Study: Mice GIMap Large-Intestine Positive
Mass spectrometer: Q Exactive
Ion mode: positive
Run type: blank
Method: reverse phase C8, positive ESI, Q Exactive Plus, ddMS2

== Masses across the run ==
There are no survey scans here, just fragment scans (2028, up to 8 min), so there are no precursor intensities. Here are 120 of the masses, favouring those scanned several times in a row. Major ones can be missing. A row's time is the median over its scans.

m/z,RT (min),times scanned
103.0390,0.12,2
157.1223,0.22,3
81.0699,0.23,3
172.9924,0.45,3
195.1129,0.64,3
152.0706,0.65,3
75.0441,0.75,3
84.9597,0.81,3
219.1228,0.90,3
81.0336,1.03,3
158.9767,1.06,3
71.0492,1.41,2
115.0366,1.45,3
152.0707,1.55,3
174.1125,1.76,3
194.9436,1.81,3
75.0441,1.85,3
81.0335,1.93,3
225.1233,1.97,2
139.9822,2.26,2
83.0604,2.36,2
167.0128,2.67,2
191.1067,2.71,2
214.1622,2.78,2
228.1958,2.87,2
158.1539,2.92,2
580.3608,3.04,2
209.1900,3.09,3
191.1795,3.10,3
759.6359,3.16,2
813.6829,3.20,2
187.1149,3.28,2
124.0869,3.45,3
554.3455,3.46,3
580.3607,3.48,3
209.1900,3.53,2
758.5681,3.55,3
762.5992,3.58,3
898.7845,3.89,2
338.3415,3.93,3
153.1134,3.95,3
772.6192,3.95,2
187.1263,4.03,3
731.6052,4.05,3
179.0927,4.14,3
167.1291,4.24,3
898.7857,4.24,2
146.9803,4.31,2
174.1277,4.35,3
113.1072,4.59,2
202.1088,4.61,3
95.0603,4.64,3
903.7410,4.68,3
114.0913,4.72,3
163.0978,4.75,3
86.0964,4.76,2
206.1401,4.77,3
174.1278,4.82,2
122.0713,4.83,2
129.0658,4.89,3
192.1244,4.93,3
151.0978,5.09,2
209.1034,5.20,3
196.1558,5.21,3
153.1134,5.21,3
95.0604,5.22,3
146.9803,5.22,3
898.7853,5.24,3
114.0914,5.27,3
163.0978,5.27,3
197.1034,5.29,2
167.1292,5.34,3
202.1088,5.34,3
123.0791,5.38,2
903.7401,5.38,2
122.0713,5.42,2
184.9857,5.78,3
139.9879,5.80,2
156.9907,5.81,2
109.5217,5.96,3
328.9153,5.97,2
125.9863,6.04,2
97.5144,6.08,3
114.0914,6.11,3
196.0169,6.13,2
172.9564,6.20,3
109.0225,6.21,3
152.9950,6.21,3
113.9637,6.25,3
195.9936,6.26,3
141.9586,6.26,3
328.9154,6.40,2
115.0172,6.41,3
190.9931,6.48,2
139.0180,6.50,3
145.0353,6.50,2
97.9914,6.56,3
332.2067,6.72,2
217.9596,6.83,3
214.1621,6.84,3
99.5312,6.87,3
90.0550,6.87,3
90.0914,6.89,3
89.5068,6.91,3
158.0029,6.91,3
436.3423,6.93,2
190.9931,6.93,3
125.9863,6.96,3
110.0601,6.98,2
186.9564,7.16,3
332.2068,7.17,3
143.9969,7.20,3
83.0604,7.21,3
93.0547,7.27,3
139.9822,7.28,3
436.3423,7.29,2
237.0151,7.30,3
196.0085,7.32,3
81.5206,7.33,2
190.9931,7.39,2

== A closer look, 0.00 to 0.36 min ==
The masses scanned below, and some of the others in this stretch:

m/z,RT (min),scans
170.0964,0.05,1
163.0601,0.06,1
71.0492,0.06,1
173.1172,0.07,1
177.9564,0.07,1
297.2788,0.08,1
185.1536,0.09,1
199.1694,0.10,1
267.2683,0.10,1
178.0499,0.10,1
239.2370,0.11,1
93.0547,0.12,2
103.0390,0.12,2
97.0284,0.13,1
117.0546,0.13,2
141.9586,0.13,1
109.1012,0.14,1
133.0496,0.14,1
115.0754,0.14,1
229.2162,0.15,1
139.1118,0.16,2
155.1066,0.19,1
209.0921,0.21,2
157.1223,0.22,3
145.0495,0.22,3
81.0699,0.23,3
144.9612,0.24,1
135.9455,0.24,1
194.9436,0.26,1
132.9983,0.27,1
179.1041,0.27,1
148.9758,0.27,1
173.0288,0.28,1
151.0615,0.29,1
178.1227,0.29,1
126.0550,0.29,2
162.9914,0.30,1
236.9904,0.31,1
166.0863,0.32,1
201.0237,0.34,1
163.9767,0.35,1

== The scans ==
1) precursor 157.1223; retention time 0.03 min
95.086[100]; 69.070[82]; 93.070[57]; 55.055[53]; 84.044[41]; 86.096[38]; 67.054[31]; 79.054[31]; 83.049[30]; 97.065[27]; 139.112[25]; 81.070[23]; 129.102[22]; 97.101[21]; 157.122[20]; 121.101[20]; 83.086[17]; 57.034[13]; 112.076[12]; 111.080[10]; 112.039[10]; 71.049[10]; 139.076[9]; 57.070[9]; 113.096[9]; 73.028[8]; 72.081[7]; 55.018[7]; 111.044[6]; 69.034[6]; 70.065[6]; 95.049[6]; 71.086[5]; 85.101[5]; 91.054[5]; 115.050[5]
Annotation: Neutral losses: H2O to 139.112, 2 H2O to 121.101, C2H6O to 111.080, C2H4O2 to 97.101. Fragments with one fitting formula: 139.112 C9H15O+, 129.102 C6H13N2O+, 113.096 C7H13O+, 112.076 C6H10NO+, 111.080 C7H11O+, 97.101 C7H13+, 97.065 C6H9O+, 95.086 C7H11+, 86.096 C5H12N+, 84.044 C4H6NO+, 83.086 C6H11+, 83.049 C5H7O+, 81.070 C6H9+, 73.028 C3H5O2+, 71.086 C5H11+, 71.049 C4H7O+, 69.070 C5H9+, 69.034 C4H5O+, 67.054 C5H7+, 57.070 C4H9+, 57.034 C3H5O+, 55.055 C4H7+, 55.018 C3H3O+.

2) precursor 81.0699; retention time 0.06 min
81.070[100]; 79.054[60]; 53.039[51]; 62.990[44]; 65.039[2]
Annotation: Ion formula C6H9+; adduct and structure open.

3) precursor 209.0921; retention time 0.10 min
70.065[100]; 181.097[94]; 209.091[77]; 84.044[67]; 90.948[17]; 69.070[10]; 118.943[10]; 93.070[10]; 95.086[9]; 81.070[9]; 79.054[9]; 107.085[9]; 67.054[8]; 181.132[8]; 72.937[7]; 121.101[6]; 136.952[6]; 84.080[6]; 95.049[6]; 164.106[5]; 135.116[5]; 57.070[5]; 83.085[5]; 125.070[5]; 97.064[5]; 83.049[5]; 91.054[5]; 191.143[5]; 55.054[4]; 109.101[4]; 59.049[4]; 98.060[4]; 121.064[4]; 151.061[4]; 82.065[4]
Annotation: Tentative composition C10H13N2O3+. (p = 0.71).
Assigned peaks: 55.054: C4H7+; 57.070: C4H9+; 59.049: C3H7O+; 67.054: C5H7+; 69.070: C5H9+; 70.065: C4H8N+; 79.054: C6H7+; 81.070: C6H9+; 82.065: C5H8N+; 83.049: C5H7O+; 83.085: C6H11+; 84.044: C4H6NO+; 84.080: C5H10N+; 91.054: C7H7+; 93.070: C7H9+; 95.049: C6H7O+; 95.086: C7H11+; 97.064: C6H9O+; 98.060: C5H8NO+; 107.085: C8H11+; 109.101: C8H13+ (loss of C2N2O3); 121.064: C8H9O+ (loss of C2H4N2O2); 121.101: C9H13+ (loss of CN2O3); 125.070: C6H9N2O+ (loss of C4H4O2); 181.097: C9H13N2O2+ (loss of CO); 209.091: C10H13N2O3+ precursor
Ranked candidates: Cyclo(Pro-Glu), O=C(O)CCC1NC(=O)C2CCCN2C1=O as [M+H-H2O]+: 0.39; 1,7-diazatricyclo[7.3.0.03,7]dodecane-2,6,8-trione, O=C1C2CCC(=O)N2C(=O)C2CCCN12 as [M+H]+: 0.07; PyroGlu-Pro, O=C1CCC(C(=O)N2CCCC2C(=O)O)N1 as [M+H-H2O]+: 0.04; something else: 0.50

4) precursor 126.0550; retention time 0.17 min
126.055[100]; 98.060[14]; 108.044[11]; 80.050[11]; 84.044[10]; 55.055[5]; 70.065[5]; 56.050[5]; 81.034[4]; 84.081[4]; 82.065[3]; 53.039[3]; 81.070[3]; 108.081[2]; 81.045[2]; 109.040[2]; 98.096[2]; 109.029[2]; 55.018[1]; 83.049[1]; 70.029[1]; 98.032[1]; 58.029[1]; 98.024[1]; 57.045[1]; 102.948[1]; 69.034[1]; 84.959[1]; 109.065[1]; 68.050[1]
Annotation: C6H8NO2+; most likely C6H7NO2 as [M+H]+. No structure assigned. (p = 0.90).
Assigned peaks: 53.039: C4H5+ (loss of C2H3NO2); 55.018: C3H3O+ (loss of C3H5NO); 55.055: C4H7+ (loss of C2HNO2); 56.050: C3H6N+ (loss of C3H2O2); 58.029: C2H4NO+ (loss of C4H4O); 68.050: C4H6N+ (loss of C2H2O2); 69.034: C4H5O+ (loss of C2H3NO); 70.029: C3H4NO+ (loss of C3H4O); 70.065: C4H8N+ (loss of C2O2); 80.050: C5H6N+ (loss of CH2O2); 81.034: C5H5O+ (loss of CH3NO); 82.065: C5H8N+ (loss of CO2); 83.049: C5H7O+ (loss of HNCO); 84.044: C4H6NO+ (loss of C2H2O); 98.024: C4H4NO2+ (loss of C2H4); 98.060: C5H8NO+ (loss of CO); 108.044: C6H6NO+ (loss of H2O); 109.029: C6H5O2+ (loss of NH3); 126.055: C6H8NO2+ precursor
Ranked candidates for C6H7NO2 [M+H]+: 4-Aminocatechol, Nc1ccc(O)c(O)c1: 0.13; 3-aminobenzene-1,2-diol, Nc1cccc(O)c1O: 0.03; 4-aminobenzene-1,3-diol, Nc1ccc(O)cc1O: 0.03; something else: 0.81

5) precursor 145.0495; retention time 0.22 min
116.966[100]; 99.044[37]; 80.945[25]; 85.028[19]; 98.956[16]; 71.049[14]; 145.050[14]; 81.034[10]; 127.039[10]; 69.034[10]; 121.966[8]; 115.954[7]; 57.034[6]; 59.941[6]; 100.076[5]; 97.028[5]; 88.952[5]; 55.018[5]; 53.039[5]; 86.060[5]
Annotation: Ion formula C6H9O4+; adduct and structure open. Some main peaks are unassigned, so the spectrum may be mixed.

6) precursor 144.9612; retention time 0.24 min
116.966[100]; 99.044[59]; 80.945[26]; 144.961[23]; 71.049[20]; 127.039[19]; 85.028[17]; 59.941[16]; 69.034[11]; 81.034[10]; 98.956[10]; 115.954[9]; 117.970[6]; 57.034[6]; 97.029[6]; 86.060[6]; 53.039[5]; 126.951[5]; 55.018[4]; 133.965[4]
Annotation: Neutral losses: CO to 116.966, CH2O2 to 98.956, CH2O2 + H2O to 80.945.

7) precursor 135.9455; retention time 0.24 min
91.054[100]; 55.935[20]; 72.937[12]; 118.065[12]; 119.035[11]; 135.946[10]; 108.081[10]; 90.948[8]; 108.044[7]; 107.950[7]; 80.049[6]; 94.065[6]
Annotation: No confident match or formula.

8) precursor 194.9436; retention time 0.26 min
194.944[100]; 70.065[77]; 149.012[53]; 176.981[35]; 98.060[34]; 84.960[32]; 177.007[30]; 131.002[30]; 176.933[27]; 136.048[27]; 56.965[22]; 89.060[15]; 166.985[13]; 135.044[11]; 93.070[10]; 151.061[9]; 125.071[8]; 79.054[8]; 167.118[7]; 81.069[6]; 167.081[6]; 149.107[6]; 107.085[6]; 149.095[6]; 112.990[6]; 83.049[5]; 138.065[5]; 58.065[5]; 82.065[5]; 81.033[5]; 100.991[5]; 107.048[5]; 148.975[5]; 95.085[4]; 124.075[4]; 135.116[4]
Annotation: Neutral losses: H2O to 176.933.

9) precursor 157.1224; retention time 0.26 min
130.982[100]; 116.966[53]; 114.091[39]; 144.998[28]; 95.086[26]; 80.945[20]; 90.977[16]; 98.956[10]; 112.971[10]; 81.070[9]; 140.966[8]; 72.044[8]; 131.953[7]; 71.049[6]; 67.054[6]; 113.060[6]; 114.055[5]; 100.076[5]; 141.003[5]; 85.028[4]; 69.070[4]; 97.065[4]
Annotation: C9H17O2+; most likely C9H16O2 as [M+H]+. No structure assigned. Some main peaks are unassigned, so the spectrum may be mixed.

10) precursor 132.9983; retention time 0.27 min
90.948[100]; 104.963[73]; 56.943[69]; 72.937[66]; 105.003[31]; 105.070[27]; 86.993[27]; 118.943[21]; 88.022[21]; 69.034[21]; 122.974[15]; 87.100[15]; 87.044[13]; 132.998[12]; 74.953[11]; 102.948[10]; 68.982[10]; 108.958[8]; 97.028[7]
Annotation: Reads as inorganic or metal-containing ion. (p = 0.80)

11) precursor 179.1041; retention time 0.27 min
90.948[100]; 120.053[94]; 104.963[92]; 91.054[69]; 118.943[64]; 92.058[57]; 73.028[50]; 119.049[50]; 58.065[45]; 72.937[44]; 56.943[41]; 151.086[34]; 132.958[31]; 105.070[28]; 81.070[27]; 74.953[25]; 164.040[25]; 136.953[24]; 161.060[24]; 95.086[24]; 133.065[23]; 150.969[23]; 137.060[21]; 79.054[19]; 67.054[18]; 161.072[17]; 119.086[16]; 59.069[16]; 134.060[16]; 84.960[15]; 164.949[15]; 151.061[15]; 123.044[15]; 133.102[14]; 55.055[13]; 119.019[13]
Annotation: Elutes with scan 9, and together they fit one molecule, C9H16O2, as [M+H]+ there and [M+Na]+ here. The ion is then C9H16NaO2+.

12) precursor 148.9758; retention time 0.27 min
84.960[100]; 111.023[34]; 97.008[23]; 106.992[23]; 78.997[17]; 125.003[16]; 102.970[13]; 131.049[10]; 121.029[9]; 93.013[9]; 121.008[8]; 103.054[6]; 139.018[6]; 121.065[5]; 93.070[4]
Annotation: Neutral losses: CH2O2 to 102.970, CH2O2 + H2O to 84.960.

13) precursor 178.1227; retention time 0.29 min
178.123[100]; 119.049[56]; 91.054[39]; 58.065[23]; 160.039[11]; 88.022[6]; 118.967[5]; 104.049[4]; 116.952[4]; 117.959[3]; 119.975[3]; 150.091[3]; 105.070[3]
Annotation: Ion formula C11H16NO+; adduct and structure open. (p = 1.00).
Assigned peaks: 58.065: C3H8N+; 91.054: C7H7+ (loss of C4H9NO); 104.049: C7H6N+ (loss of C4H10O); 105.070: C8H9+ (loss of C3H7NO); 119.049: C8H7O+ (loss of C3H9N); 150.091: C9H12NO+ (loss of C2H4); 178.123: C11H16NO+ precursor
Ranked candidates for C11H16NO [M]+: trimethyl(phenacyl)azanium, C[N+](C)(C)CC(=O)c1ccccc1: 0.32; something else: 0.68

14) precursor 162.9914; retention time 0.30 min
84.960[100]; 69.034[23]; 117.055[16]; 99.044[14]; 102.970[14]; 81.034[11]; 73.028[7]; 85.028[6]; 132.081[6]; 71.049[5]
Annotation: Reads as inorganic or metal-containing ion. (p = 0.80)

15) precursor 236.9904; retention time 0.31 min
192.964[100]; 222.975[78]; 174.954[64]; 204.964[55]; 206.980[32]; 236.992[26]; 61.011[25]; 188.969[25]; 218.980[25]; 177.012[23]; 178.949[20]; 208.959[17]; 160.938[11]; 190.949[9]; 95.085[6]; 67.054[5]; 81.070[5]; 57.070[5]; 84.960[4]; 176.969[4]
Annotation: Reads as inorganic or metal-containing ion. (p = 0.80)

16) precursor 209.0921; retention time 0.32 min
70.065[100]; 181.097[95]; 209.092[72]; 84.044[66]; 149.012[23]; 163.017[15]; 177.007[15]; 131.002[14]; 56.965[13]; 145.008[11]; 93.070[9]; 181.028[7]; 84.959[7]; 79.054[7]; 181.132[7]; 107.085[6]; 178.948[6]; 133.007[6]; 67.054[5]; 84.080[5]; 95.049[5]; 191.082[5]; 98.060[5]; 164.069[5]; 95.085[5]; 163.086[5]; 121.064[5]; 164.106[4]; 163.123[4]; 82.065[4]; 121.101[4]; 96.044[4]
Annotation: Ion formula C10H13N2O3+; adduct and structure open. (p = 0.90).
Assigned peaks: 67.054: C5H7+; 70.065: C4H8N+; 79.054: C6H7+; 82.065: C5H8N+; 84.044: C4H6NO+; 84.080: C5H10N+; 93.070: C7H9+; 95.049: C6H7O+; 95.085: C7H11+; 96.044: C5H6NO+; 98.060: C5H8NO+; 107.085: C8H11+; 121.064: C8H9O+ (loss of C2H4N2O2); 121.101: C9H13+ (loss of CN2O3); 163.086: C9H11N2O+ (loss of CH2O2); 181.097: C9H13N2O2+ (loss of CO); 191.082: C10H11N2O2+ (loss of H2O); 209.092: C10H13N2O3+ precursor
Ranked candidates: Cyclo(Pro-Glu), O=C(O)CCC1NC(=O)C2CCCN2C1=O as [M+H-H2O]+: 0.12; 1,7-diazatricyclo[7.3.0.03,7]dodecane-2,6,8-trione, O=C1C2CCC(=O)N2C(=O)C2CCCN12 as [M+H]+: 0.07; PyroGlu-Pro, O=C1CCC(C(=O)N2CCCC2C(=O)O)N1 as [M+H-H2O]+: 0.06; something else: 0.75

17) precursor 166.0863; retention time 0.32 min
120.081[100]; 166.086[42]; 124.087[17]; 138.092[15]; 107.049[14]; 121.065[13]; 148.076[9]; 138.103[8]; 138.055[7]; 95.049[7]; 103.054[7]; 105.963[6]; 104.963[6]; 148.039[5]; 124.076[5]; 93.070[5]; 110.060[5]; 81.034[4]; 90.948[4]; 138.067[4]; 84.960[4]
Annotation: C9H12NO2+; most likely C9H11NO2 as [M+H]+. No structure assigned. (p = 0.94).
Assigned peaks: 81.034: C5H5O+ (loss of C4H7NO); 93.070: C7H9+ (loss of C2H3NO2); 95.049: C6H7O+ (loss of C3H5NO); 103.054: C8H7+ (loss of CH5NO2); 107.049: C7H7O+ (loss of C2H5NO); 110.060: C6H8NO+ (loss of C3H4O); 120.081: C8H10N+ (loss of CH2O2); 121.065: C8H9O+ (loss of CH3NO); 124.076: C7H10NO+ (loss of C2H2O); 138.055: C7H8NO2+ (loss of C2H4); 138.092: C8H12NO+ (loss of CO); 148.076: C9H10NO+ (loss of H2O); 166.086: C9H12NO2+ precursor
Ranked candidates for C9H11NO2 [M+H]+: Phenylalanine, NC(Cc1ccccc1)C(=O)O: 0.12; something else: 0.88

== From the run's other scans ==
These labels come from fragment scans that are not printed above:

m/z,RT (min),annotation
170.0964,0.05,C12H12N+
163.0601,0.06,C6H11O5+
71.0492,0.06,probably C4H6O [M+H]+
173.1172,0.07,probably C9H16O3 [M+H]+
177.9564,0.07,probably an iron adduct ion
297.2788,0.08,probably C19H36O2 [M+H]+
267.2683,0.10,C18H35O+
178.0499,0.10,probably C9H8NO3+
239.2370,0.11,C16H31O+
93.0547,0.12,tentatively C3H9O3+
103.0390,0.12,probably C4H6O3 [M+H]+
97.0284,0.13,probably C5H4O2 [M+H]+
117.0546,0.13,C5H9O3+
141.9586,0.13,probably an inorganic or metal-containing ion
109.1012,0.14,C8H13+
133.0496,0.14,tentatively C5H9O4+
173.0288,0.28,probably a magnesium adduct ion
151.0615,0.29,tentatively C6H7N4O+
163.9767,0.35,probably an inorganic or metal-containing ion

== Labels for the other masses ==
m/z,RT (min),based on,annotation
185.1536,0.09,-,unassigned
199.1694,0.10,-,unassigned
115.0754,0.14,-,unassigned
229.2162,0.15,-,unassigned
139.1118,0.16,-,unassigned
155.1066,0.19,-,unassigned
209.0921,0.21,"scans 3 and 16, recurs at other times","tentatively C10H13N2O3+ (perhaps background, or a peak's tail)"
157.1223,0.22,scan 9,probably C9H16O2 [M+H]+ (the spectrum may be mixed)
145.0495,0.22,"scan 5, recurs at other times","probably C6H9O4+ (the spectrum may be mixed) (perhaps background, or a peak's tail)"
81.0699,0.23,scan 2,probably C6H9+
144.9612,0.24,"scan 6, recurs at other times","unassigned (perhaps background, or a peak's tail)"
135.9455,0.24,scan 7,unassigned
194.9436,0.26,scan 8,unassigned
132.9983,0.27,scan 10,probably an inorganic or metal-containing ion
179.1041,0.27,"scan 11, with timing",probably [M+Na]+ of the molecule that gives 157.1223 (C9H16O2)
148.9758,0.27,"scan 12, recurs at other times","unassigned (perhaps background, or a peak's tail)"
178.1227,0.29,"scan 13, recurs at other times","C11H16NO+ (perhaps background, or a peak's tail)"
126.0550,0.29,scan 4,probably C6H7NO2 [M+H]+
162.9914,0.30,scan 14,probably an inorganic or metal-containing ion
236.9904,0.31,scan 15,probably an inorganic or metal-containing ion
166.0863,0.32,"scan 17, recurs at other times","probably C9H11NO2 [M+H]+ (perhaps background, or a peak's tail)"
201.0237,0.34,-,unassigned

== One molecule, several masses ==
- At 0.22 min, 2 masses probably come from one molecule, C9H16O2: 157.1223 [M+H]+ and 179.1041 [M+Na]+.